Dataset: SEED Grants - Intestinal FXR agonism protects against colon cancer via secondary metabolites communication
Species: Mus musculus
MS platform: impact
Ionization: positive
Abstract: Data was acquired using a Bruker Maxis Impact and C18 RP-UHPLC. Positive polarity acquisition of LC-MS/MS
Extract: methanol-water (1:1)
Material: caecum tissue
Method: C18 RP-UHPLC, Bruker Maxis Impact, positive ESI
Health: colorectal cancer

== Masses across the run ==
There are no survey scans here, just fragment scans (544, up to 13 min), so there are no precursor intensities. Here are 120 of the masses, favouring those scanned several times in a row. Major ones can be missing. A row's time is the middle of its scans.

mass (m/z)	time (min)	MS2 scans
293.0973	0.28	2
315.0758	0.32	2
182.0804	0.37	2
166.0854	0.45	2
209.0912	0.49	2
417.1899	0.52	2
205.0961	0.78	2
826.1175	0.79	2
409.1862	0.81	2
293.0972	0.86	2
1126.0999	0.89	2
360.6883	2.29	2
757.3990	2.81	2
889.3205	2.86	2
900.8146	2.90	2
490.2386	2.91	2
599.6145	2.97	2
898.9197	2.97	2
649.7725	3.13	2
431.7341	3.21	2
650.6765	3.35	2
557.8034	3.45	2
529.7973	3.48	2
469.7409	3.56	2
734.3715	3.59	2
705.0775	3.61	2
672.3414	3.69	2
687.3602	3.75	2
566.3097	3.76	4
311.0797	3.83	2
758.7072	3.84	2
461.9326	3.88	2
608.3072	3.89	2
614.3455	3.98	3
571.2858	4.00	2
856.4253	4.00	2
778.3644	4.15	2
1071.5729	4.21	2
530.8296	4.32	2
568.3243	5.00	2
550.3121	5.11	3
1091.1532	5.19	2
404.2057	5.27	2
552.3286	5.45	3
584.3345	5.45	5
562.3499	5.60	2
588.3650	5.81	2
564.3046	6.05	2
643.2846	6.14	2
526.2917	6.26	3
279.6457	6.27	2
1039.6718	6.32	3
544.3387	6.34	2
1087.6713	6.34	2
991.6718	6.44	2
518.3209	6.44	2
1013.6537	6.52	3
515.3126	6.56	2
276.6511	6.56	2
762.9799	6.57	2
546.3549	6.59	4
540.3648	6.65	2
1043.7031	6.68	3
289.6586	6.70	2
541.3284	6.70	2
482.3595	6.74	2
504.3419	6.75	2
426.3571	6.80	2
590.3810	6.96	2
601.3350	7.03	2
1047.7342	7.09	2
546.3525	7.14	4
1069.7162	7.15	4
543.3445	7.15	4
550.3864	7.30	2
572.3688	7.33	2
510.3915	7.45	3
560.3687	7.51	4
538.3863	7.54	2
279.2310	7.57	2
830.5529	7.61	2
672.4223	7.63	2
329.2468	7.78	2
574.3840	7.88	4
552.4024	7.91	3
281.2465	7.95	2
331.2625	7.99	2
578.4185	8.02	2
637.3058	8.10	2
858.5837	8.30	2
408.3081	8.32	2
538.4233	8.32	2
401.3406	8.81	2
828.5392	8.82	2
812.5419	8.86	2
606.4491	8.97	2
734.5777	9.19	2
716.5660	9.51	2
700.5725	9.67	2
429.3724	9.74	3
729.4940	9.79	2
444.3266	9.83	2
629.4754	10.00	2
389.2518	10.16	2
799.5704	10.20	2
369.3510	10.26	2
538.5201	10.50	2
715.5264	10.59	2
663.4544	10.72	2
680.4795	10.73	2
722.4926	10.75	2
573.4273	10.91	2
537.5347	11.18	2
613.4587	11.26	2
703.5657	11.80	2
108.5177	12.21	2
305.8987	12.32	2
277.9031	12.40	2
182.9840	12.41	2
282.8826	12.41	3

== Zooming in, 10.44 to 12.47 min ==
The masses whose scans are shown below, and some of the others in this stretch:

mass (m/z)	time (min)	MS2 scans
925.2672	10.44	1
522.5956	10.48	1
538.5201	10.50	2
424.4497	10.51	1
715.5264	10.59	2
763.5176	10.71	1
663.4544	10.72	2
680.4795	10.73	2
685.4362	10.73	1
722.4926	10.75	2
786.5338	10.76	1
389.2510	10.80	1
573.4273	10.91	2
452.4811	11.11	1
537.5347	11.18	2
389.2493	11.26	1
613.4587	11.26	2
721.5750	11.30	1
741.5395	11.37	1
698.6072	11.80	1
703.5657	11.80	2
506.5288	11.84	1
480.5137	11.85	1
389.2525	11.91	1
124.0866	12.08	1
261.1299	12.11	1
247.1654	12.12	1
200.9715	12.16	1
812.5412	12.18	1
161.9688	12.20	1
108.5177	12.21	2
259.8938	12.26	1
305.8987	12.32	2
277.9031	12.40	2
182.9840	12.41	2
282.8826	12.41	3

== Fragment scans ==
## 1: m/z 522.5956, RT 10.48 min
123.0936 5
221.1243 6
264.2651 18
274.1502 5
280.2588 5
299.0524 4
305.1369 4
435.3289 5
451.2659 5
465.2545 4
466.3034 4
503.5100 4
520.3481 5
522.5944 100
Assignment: Tentative composition C36H76N+. A better scan would help confirm this.

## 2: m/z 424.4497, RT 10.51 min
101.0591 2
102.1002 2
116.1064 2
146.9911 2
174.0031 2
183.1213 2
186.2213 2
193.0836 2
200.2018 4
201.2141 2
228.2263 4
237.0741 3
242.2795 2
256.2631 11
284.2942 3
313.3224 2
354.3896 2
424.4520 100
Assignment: Likely formula C28H57NO ([M+H]+, ion C28H58NO+).

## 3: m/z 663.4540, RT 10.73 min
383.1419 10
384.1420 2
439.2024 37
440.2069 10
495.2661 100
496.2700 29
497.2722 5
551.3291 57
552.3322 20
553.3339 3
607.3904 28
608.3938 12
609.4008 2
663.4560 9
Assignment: C42H63O4P, seen as [M+H]+. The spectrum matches Tris(2,4-di-tert-butylphenyl)phosphate, CC(C)(C)c1ccc(OP(=O)(Oc2ccc(C(C)(C)C)cc2C(C)(C)C)Oc2ccc(C(C)(C)C)cc2C(C)(C)C)c(C(C)(C)C)c1 (MSI level 2).
Peak assignments:
- 383.1419 = C22H24O4P+
- 439.2024 = C26H32O4P+
- 495.2661 = C30H40O4P+
- 551.3291 = C34H48O4P+
- 607.3904 = C38H56O4P+
- 663.4560 = precursor

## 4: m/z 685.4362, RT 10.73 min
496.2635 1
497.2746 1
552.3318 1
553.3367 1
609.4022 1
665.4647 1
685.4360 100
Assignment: Appears at about the same time as scan 3, and together they fit one molecule, C42H63O4P, as [M+H]+ there and [M+Na]+ here. So this ion is probably C42H63NaO4P+.

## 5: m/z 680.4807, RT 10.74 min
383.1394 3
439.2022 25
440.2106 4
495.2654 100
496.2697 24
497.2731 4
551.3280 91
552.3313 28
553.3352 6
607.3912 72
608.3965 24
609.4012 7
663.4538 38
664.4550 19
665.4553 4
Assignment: Appears at about the same time as scan 3, and together they fit one molecule, C42H63O4P, as [M+H]+ there and [M+NH4]+ here. Likely Tris(2,4-di-tert-butylphenyl)phosphate, CC(C)(C)c1ccc(OP(=O)(Oc2ccc(C(C)(C)C)cc2C(C)(C)C)Oc2ccc(C(C)(C)C)cc2C(C)(C)C)c(C(C)(C)C)c1 (C42H63O4P, [M+NH4]+). Confidence 0.80.
Peak assignments:
- 439.2022 = C26H32O4P+
- 495.2654 = C30H40O4P+
- 551.3280 = C34H48O4P+
- 607.3912 = C38H56O4P+
- 663.4538 = C42H64O4P+
Possible structures for C42H63O4P [M+NH4]+ (probability):
- Tris(2,4-di-tert-butylphenyl)phosphate, CC(C)(C)c1ccc(OP(=O)(Oc2ccc(C(C)(C)C)cc2C(C)(C)C)Oc2ccc(C(C)(C)C)cc2C(C)(C)C)c(C(C)(C)C)c1: 0.80
- not listed: 0.20

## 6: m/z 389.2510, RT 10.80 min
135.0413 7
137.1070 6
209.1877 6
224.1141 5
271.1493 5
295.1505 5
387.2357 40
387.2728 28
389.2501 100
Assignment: Losses from the precursor: C6H12O6 to 209.1877. By mass alone: 137.1070 C8H13N2+.

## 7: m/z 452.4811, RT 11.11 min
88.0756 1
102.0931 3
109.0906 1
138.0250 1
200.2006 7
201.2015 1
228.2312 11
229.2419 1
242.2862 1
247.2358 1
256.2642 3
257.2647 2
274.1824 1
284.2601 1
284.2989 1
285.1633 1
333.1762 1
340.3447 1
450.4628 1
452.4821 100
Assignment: Likely formula C30H61NO ([M+H]+, ion C30H62NO+). A better scan would help confirm this. Confidence 0.87.
Peak assignments:
- 88.0756 = C4H10NO+
- 200.2006 = C12H26NO+
- 228.2312 = C14H30NO+
- 256.2642 = C16H34NO+
- 452.4821 = precursor
Possible structures for C30H61NO [M+H]+ (probability):
- N-octadecyldodecanamide, CCCCCCCCCCCCCCCCCCNC(=O)CCCCCCCCCCC: 0.29
- N-hexadecyltetradecanamide, CCCCCCCCCCCCCCCCNC(=O)CCCCCCCCCCCCC: 0.16
- N-tetradecylhexadecanamide, CCCCCCCCCCCCCCCC(=O)NCCCCCCCCCCCCCC: 0.05
- N-dodecyloctadecanamide, CCCCCCCCCCCCCCCCCC(=O)NCCCCCCCCCCCC: 0.04
- not listed: 0.46

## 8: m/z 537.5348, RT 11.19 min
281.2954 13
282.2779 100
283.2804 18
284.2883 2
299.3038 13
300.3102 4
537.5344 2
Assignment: [M+H]+ of C34H68N2O2; a weak lead is N-[2-(hexadecanoylamino)ethyl]hexadecanamide, CCCCCCCCCCCCCCCC(=O)NCCNC(=O)CCCCCCCCCCCCCCC or something close to it. Confidence 0.68. Class: Fatty Acyls.
Peak assignments:
- 281.2954 = C18H37N2+
- 282.2779 = C18H36NO+
- 299.3038 = C18H39N2O+
- 537.5344 = precursor

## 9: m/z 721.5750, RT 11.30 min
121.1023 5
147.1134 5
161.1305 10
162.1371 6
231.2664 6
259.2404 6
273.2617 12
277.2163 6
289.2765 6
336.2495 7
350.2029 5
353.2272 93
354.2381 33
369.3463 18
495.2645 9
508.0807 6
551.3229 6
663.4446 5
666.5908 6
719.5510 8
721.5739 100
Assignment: Likely the lipid CE 20:4;O3 (C47H76O5, [M+H]+). Confidence 0.73.
Peak assignments:
- 259.2404 = C19H31+
- 277.2163 = C18H29O2+
- 353.2272 = C27H29+
- 354.2381 = C20H34O5+•
- 721.5739 = precursor

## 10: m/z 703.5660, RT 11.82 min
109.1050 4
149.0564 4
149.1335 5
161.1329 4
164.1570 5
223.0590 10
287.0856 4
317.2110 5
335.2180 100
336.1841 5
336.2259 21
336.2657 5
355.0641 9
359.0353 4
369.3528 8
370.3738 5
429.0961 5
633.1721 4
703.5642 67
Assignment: Tentative composition C45H76NaO4+. A better scan would help confirm this. Confidence 0.63.
Peak assignments:
- 161.1329 = C12H17+
- 317.2110 = C20H29O3+
- 335.2180 = C18H32NaO4+
- 703.5642 = precursor

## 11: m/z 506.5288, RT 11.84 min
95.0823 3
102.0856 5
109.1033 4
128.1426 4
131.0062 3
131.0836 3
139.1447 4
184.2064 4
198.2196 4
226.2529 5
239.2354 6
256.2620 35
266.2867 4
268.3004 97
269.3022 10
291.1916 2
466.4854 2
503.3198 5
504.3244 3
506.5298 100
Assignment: Tentative composition C34H68NO+. A better scan would help confirm this. Confidence 0.74.
Peak assignments:
- 128.1426 = C8H18N+
- 184.2064 = C12H26N+
- 226.2529 = C15H32N+
- 239.2354 = C16H31O+
- 256.2620 = C16H34NO+
- 268.3004 = C18H38N+
- 506.5298 = precursor
Possible structures for C34H67NO [M+H]+ (probability):
- N-[(Z)-octadec-9-enyl]hexadecanamide, CCCCCCCCC=CCCCCCCCCNC(=O)CCCCCCCCCCCCCCC: 0.29
- not listed: 0.71

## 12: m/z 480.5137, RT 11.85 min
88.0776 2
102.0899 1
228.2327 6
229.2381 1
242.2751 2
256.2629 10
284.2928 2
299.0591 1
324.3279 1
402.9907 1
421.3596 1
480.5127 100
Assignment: Likely formula C32H65NO ([M+H]+, ion C32H66NO+). Confidence 0.92. Class: Fatty Acyls. A better scan would help confirm this.
Peak assignments:
- 228.2327 = C14H30NO+
- 256.2629 = C16H34NO+
- 284.2928 = C18H38NO+
- 480.5127 = precursor

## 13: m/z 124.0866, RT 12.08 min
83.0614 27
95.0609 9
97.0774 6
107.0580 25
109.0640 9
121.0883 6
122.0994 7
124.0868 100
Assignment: Ion formula C6H10N3+; adduct and structure open. A better scan would help confirm this.

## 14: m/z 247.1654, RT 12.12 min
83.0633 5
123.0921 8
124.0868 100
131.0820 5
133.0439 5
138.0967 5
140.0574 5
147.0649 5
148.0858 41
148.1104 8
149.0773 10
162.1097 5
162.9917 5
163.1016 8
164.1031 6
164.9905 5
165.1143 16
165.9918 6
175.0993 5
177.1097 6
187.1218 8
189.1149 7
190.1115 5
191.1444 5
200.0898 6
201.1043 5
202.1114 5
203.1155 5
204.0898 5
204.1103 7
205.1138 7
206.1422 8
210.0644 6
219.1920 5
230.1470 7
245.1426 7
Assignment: Tentative composition C11H23N2O4+.

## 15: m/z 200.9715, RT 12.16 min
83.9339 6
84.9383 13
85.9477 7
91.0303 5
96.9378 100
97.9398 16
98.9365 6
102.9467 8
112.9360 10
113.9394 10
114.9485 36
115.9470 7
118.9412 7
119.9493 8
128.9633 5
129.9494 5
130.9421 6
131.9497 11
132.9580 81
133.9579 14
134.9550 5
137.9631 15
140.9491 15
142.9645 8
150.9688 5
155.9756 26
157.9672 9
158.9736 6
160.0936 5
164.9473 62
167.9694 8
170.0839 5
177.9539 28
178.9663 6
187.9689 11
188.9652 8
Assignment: Reads as inorganic or metal-containing ion. A better scan would help confirm this. Confidence 0.78.

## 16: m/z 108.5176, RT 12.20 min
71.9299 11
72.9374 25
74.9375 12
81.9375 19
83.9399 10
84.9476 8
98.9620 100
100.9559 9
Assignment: Reads as inorganic or metal-containing ion. Confidence 0.80.

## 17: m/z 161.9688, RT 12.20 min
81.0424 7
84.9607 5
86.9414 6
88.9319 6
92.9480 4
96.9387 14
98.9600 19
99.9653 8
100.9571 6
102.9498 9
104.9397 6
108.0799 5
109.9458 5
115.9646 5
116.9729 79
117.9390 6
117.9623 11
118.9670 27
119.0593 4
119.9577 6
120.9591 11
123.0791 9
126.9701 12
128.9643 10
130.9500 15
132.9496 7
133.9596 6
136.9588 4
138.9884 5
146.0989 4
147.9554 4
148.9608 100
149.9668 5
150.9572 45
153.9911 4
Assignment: Reads as inorganic or metal-containing ion. Confidence 0.80.

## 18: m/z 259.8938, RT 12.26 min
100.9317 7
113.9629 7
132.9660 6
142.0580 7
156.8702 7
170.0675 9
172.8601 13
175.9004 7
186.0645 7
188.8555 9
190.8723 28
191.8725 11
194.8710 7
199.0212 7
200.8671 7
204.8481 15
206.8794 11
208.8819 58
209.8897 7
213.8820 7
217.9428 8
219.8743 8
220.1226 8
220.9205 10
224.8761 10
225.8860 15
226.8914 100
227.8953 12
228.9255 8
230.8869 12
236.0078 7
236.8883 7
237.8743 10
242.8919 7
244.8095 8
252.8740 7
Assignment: Reads as inorganic or metal-containing ion. Confidence 0.65.

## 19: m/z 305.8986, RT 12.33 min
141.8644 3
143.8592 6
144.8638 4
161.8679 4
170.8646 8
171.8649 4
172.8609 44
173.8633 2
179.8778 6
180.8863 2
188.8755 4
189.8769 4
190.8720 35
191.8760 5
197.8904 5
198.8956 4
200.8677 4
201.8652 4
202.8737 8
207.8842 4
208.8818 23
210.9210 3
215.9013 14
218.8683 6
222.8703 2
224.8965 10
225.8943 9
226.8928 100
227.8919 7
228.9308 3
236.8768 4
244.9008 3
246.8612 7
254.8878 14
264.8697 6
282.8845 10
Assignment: Reads as inorganic or metal-containing ion. Confidence 0.80.

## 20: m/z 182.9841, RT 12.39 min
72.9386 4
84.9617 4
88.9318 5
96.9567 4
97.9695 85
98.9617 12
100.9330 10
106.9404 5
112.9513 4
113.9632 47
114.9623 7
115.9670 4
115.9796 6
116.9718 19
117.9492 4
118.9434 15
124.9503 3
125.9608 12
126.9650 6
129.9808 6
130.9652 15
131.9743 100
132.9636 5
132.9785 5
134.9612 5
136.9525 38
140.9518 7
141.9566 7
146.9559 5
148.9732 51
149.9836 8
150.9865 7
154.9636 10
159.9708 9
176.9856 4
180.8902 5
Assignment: Reads as inorganic or metal-containing ion. Confidence 0.80.

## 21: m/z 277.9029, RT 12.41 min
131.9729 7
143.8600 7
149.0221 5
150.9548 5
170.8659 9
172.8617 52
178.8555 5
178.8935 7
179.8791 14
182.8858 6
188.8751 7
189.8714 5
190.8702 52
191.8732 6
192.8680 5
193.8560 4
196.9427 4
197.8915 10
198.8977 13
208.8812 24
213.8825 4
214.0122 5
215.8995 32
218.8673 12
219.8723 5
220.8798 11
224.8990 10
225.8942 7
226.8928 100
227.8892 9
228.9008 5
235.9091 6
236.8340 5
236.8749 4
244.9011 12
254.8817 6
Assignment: Reads as inorganic or metal-containing ion. Confidence 0.80.

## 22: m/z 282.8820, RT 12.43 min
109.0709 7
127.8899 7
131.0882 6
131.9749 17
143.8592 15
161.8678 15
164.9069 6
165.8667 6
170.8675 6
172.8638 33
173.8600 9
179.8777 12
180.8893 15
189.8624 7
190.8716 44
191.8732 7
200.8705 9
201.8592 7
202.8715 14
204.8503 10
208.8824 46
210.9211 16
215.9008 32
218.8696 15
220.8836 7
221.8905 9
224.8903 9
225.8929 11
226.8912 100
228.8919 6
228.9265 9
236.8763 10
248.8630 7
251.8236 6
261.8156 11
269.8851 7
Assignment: Reads as inorganic or metal-containing ion. Confidence 0.80.

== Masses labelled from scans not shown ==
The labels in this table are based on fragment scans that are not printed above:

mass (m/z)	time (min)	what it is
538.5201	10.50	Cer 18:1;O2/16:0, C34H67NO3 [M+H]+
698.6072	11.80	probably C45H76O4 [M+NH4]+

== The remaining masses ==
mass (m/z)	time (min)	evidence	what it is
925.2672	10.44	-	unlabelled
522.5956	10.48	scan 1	tentatively C36H76N+
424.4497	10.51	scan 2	probably C28H57NO [M+H]+
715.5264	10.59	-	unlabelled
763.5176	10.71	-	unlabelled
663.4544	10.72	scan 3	putatively Tris(2,4-di-tert-butylphenyl)phosphate, C42H63O4P [M+H]+, usually a lab contaminant
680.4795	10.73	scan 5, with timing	probably [M+NH4]+ of the molecule that gives 663.4544 (putatively Tris(2,4-di-tert-butylphenyl)phosphate), usually a lab contaminant
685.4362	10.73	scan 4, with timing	probably [M+Na]+ of the molecule that gives 663.4544 (putatively Tris(2,4-di-tert-butylphenyl)phosphate), usually a lab contaminant
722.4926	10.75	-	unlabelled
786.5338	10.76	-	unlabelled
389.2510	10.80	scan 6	unlabelled
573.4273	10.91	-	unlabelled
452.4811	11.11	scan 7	probably C30H61NO [M+H]+
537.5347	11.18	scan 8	tentatively N-[2-(hexadecanoylamino)ethyl]hexadecanamide or an isomer, C34H68N2O2 [M+H]+, usually a lab contaminant
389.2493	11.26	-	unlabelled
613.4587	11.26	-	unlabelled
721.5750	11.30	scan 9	likely CE 20:4;O3, C47H76O5 [M+H]+
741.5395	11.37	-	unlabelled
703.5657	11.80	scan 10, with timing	probably [M+Na]+ of the molecule that gives 698.6072 (C45H76O4)
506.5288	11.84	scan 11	tentatively C34H68NO+
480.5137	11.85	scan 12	probably C32H65NO [M+H]+
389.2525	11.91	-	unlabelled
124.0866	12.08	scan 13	probably C6H10N3+
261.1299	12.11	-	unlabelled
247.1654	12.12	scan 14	tentatively C11H23N2O4+
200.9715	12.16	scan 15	probably an inorganic or metal-containing ion
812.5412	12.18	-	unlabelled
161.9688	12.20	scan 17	probably an inorganic or metal-containing ion
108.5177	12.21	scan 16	probably an inorganic or metal-containing ion
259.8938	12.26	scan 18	probably an inorganic or metal-containing ion
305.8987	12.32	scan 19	probably an inorganic or metal-containing ion
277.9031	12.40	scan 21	probably an inorganic or metal-containing ion
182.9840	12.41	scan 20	probably an inorganic or metal-containing ion
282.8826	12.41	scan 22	probably an inorganic or metal-containing ion

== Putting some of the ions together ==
- At 10.72 min, 3 masses probably come from one molecule, putatively Tris(2,4-di-tert-butylphenyl)phosphate (C42H63O4P), usually a lab contaminant: 663.4544 [M+H]+, 685.4362 [M+Na]+ and 680.4795 [M+NH4]+.
- At 11.80 min, 2 masses probably come from one molecule, C45H76O4: 698.6072 [M+NH4]+ and 703.5657 [M+Na]+.